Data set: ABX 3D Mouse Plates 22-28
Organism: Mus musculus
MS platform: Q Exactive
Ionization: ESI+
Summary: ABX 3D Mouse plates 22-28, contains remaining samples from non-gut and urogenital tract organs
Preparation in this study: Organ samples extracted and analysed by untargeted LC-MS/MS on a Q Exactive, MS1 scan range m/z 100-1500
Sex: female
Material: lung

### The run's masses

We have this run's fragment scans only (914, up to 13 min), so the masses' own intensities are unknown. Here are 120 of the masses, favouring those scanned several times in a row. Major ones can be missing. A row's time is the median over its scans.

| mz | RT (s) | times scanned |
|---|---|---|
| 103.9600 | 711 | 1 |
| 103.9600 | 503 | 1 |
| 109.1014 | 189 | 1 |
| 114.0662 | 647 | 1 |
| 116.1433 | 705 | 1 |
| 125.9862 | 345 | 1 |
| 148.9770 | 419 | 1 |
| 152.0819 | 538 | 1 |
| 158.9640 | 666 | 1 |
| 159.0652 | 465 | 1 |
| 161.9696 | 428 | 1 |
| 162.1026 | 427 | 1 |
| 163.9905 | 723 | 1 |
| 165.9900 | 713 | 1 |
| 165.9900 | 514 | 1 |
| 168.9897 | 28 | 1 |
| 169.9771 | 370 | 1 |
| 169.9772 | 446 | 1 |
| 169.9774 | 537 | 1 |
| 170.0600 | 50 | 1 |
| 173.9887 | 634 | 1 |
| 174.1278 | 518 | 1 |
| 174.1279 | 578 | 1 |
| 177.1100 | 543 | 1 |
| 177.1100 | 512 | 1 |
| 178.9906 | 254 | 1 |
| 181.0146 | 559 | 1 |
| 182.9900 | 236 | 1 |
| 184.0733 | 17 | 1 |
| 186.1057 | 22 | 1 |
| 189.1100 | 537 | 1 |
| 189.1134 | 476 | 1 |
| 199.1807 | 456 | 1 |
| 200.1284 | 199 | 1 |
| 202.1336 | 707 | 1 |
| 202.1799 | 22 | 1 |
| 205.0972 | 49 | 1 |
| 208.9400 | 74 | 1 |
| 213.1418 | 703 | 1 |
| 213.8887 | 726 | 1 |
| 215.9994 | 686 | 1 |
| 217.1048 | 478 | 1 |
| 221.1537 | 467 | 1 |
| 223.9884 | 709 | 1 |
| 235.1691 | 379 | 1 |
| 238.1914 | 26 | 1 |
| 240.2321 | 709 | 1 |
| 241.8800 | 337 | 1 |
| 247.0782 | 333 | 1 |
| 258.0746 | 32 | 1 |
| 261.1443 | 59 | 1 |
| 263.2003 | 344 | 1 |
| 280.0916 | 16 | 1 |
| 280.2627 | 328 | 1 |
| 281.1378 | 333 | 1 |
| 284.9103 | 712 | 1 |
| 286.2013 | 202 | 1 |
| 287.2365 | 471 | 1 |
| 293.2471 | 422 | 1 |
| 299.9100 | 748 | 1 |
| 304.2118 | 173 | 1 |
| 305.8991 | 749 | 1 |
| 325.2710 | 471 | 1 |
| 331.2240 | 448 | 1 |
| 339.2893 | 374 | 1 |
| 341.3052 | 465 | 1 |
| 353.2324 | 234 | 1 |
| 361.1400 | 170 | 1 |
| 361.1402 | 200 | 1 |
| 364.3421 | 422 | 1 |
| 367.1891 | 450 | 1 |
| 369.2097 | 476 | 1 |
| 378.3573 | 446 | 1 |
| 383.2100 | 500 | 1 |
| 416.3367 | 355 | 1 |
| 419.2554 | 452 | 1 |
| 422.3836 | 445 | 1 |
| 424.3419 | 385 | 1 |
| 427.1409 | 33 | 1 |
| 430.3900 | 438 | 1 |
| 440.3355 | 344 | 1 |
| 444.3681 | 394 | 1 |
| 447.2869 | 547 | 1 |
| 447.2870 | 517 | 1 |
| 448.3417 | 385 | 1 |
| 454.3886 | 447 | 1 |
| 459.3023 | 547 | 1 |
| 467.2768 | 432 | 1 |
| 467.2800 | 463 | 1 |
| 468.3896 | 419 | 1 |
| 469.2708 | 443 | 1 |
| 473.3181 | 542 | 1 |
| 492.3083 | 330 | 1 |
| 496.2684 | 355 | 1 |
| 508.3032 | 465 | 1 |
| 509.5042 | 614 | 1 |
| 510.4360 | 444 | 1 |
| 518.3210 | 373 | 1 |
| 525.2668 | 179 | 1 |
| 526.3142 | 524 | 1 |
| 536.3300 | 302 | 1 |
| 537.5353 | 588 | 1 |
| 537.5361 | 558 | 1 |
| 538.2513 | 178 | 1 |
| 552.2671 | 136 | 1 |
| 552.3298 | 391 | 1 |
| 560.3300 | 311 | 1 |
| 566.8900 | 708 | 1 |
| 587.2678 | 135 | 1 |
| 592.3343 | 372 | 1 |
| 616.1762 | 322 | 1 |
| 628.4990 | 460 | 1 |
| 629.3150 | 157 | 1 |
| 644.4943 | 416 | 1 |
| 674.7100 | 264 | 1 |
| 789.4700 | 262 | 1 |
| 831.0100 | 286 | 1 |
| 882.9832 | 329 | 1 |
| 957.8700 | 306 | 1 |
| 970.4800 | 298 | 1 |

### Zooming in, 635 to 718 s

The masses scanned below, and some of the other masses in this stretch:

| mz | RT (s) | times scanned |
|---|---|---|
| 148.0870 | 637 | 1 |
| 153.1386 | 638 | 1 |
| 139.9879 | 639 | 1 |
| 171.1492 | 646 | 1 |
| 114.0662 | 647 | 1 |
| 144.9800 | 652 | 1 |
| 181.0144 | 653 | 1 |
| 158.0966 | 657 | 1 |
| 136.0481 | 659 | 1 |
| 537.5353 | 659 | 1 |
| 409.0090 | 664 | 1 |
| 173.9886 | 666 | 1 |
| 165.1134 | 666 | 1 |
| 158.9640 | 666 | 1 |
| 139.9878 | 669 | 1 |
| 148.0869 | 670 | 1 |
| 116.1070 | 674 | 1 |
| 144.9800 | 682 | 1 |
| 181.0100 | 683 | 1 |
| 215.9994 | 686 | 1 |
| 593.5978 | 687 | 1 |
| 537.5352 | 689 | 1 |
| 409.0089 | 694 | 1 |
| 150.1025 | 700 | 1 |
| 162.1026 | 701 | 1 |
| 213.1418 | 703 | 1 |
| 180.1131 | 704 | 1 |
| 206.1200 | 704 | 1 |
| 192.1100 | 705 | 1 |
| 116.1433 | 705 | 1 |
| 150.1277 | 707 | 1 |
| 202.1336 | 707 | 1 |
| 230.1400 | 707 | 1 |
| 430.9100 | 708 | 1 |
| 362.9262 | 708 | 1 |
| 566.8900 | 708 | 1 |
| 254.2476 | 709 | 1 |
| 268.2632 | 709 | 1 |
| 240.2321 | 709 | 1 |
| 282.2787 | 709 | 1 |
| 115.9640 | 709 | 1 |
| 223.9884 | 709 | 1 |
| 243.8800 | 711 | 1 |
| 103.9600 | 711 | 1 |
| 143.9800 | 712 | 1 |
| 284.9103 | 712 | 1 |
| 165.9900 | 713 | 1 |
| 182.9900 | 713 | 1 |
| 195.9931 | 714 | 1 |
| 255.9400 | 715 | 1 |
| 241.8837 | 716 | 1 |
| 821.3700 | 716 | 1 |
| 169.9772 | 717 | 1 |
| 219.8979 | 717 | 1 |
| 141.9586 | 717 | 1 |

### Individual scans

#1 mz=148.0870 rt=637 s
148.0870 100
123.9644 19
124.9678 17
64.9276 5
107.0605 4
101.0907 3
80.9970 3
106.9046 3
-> Ion formula probably C8H10N3+.

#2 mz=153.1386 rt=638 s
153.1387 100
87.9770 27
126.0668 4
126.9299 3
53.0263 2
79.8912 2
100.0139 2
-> Ion formula probably C9H17N2+. This scan alone may not settle the call.

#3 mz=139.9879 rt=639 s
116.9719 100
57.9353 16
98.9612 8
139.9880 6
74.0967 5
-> Likely inorganic or metal-containing ion. This scan alone may not settle the call. Confidence 0.78.

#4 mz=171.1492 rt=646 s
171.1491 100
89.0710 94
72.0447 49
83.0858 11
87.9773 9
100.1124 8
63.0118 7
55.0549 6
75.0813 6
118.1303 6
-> Likely formula C9H18N2O ([M+H]+, ion C9H19N2O+). Confidence 0.88.
Possible structures for C9H18N2O [M+H]+ (probability):
  0.19 3-Cyclohexyl-1,1-dimethylurea, CN(C)C(=O)NC1CCCCC1
  0.81 not listed
Assigned peaks:
  55.0549 C4H7+
  72.0447 C3H6NO+ (loss of C6H13N)
  75.0813 C4H11O+ (loss of C5H8N2)
  83.0858 C6H11+ (loss of C3H8N2O)
  89.0710 C3H9N2O+ (loss of C6H10)
  100.1124 C6H14N+ (loss of C3H5NO)
  171.1491 C9H19N2O+ (precursor)

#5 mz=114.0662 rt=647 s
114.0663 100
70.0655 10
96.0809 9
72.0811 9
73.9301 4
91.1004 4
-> Likely formula C4H7N3O ([M+H]+, ion C4H8N3O+).

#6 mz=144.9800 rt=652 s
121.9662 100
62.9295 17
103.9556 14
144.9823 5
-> Likely inorganic or metal-containing ion. This scan alone may not settle the call. Confidence 0.78.

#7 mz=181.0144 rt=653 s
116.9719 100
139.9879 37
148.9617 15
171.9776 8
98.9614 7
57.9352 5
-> Likely inorganic or metal-containing ion. Confidence 0.80.

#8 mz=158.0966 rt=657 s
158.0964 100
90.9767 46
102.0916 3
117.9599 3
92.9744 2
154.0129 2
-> Likely inorganic or metal-containing ion. This scan alone may not settle the call. Confidence 0.78.

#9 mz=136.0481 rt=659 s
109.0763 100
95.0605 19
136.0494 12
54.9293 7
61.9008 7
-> Composition C4H7N3NaO+; not identified further. This ion alone may not settle the call.

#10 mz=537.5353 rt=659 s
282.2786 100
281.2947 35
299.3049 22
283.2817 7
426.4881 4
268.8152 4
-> [M+H]+ of C34H68N2O2; a weak lead is N-[2-(hexadecanoylamino)ethyl]hexadecanamide, CCCCCCCCCCCCCCCC(=O)NCCNC(=O)CCCCCCCCCCCCCCC or something close to it. Confidence 0.68.
Assigned peaks:
  281.2947 C18H37N2+
  282.2786 C18H36NO+
  299.3049 C18H39N2O+

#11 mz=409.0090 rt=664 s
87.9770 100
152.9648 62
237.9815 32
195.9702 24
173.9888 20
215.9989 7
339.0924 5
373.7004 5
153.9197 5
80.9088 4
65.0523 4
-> Likely inorganic or metal-containing ion. Confidence 0.80.

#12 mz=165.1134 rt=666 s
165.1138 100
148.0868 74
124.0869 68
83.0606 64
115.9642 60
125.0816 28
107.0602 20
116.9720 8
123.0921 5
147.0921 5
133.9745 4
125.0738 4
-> Composition C8H13N4+; not identified further. Confidence 1.00.
Assigned peaks:
  83.0606 C4H7N2+ (loss of C4H6N2)
  107.0602 C6H7N2+ (loss of C2H6N2)
  123.0921 C7H11N2+ (loss of CH2N2)
  124.0869 C6H10N3+ (loss of C2H3N)
  125.0816 C5H9N4+ (loss of C3H4)
  148.0868 C8H10N3+ (loss of NH3)
  165.1138 C8H13N4+ (precursor)

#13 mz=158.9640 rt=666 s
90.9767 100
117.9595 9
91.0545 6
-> Likely salt cluster ion. This scan alone may not settle the call. Confidence 0.78.

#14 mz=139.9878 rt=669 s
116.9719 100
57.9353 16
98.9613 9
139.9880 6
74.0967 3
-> Likely inorganic or metal-containing ion. Confidence 0.80.

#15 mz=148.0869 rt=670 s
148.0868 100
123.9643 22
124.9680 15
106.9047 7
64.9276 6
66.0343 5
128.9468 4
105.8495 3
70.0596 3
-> Likely inorganic or metal-containing ion. Confidence 0.80.

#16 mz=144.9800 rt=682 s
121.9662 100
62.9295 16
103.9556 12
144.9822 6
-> Likely inorganic or metal-containing ion. This scan alone may not settle the call. Confidence 0.78.

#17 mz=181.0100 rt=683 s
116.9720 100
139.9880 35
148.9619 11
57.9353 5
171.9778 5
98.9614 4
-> Likely inorganic or metal-containing ion. Confidence 0.80.

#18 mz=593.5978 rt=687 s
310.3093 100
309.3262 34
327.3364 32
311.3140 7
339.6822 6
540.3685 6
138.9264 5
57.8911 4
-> Composition C38H77N2O2+; not identified further.

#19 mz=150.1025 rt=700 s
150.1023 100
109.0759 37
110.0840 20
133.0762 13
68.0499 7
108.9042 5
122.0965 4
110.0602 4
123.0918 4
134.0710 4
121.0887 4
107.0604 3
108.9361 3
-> Composition C8H12N3+; not identified further. Confidence 1.00.
Assigned peaks:
  68.0499 C4H6N+ (loss of C4H6N2)
  107.0604 C6H7N2+ (loss of C2H5N)
  109.0759 C6H9N2+ (loss of C2H3N)
  123.0918 C7H11N2+ (loss of HCN)
  133.0762 C8H9N2+ (loss of NH3)
  134.0710 C7H8N3+ (loss of CH4)
  150.1023 C8H12N3+ (precursor)

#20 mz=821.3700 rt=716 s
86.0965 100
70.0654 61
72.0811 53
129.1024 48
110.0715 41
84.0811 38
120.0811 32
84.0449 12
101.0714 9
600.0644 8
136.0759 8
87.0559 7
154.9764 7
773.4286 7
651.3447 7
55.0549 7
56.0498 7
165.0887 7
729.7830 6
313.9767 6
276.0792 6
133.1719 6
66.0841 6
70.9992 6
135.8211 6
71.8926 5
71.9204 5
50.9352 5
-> Small ions: 136.0759 C8H10NO+, 129.1024 C6H13N2O+, 120.0811 C8H10N+, 110.0715 C5H8N3+, 101.0714 C4H9N2O+, 87.0559 C3H7N2O+, 86.0965 C5H12N+, 84.0811 C5H10N+, 84.0449 C4H6NO+, 72.0811 C4H10N+, 70.0654 C4H8N+, 56.0498 C3H6N+, 55.0549 C4H7+. Possible markers: 120.0811 (phenylalanine immonium), 110.0715 (histidine immonium), 86.0965 (leucine or isoleucine immonium). No confident formula. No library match.

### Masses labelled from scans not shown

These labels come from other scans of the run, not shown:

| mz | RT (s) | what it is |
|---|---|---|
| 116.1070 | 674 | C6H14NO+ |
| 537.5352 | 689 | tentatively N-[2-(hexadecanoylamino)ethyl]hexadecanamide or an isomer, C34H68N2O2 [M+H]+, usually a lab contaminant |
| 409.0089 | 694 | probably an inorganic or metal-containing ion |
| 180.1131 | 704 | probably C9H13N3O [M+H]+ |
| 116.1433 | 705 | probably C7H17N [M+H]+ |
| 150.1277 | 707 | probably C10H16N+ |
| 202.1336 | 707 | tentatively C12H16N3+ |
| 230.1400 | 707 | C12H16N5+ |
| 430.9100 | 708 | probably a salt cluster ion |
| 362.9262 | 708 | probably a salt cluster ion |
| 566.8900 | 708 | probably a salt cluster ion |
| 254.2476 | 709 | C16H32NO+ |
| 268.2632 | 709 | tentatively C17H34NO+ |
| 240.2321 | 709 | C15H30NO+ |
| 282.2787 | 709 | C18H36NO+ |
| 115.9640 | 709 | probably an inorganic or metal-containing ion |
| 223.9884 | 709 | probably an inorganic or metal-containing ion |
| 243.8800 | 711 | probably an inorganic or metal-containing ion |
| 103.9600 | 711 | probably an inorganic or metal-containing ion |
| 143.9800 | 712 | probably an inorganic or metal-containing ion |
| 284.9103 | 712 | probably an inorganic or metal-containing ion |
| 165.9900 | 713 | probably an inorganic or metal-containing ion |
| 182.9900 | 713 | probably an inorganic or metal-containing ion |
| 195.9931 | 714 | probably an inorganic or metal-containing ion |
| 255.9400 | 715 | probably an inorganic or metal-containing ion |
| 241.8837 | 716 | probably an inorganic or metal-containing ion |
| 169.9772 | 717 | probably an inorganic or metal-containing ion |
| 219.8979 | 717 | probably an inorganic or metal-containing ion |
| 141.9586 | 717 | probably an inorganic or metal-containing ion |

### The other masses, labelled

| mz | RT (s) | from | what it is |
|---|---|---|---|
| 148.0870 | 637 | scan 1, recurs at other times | tentatively C8H10N3+ (perhaps background, or a peak's tail) |
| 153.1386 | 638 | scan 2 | tentatively C9H17N2+ |
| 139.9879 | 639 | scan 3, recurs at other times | probably an inorganic or metal-containing ion (perhaps background, or a peak's tail) |
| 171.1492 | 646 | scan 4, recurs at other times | probably C9H18N2O [M+H]+ (perhaps background, or a peak's tail) |
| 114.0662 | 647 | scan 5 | probably C4H7N3O [M+H]+ |
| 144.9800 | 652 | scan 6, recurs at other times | probably an inorganic or metal-containing ion (perhaps background, or a peak's tail) |
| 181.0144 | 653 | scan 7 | probably an inorganic or metal-containing ion |
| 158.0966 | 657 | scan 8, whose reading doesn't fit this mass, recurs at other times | unassigned (perhaps background, or a peak's tail) |
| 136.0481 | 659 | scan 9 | probably C4H7N3NaO+ |
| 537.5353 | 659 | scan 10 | tentatively N-[2-(hexadecanoylamino)ethyl]hexadecanamide or an isomer, C34H68N2O2 [M+H]+, usually a lab contaminant |
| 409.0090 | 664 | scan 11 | probably an inorganic or metal-containing ion |
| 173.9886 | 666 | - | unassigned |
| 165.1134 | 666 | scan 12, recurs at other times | C8H13N4+ (perhaps background, or a peak's tail) |
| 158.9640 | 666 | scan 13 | probably a salt cluster ion |
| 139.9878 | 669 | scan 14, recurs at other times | probably an inorganic or metal-containing ion (perhaps background, or a peak's tail) |
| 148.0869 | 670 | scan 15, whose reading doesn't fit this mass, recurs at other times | unassigned (perhaps background, or a peak's tail) |
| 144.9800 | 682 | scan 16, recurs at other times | probably an inorganic or metal-containing ion (perhaps background, or a peak's tail) |
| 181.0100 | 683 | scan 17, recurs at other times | probably an inorganic or metal-containing ion (perhaps background, or a peak's tail) |
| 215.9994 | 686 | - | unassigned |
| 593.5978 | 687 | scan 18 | probably C38H77N2O2+ |
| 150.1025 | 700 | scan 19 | C8H12N3+ |
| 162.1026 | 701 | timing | probably [M+H-H2O]+ of the molecule that gives 180.1131 (C9H13N3O) |
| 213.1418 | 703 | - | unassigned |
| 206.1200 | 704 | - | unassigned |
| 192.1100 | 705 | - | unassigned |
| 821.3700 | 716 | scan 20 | unassigned |

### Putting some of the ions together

- At 704 s, 2 masses probably come from one molecule, C9H13N3O: 180.1131 [M+H]+ and 162.1026 [M+H-H2O]+.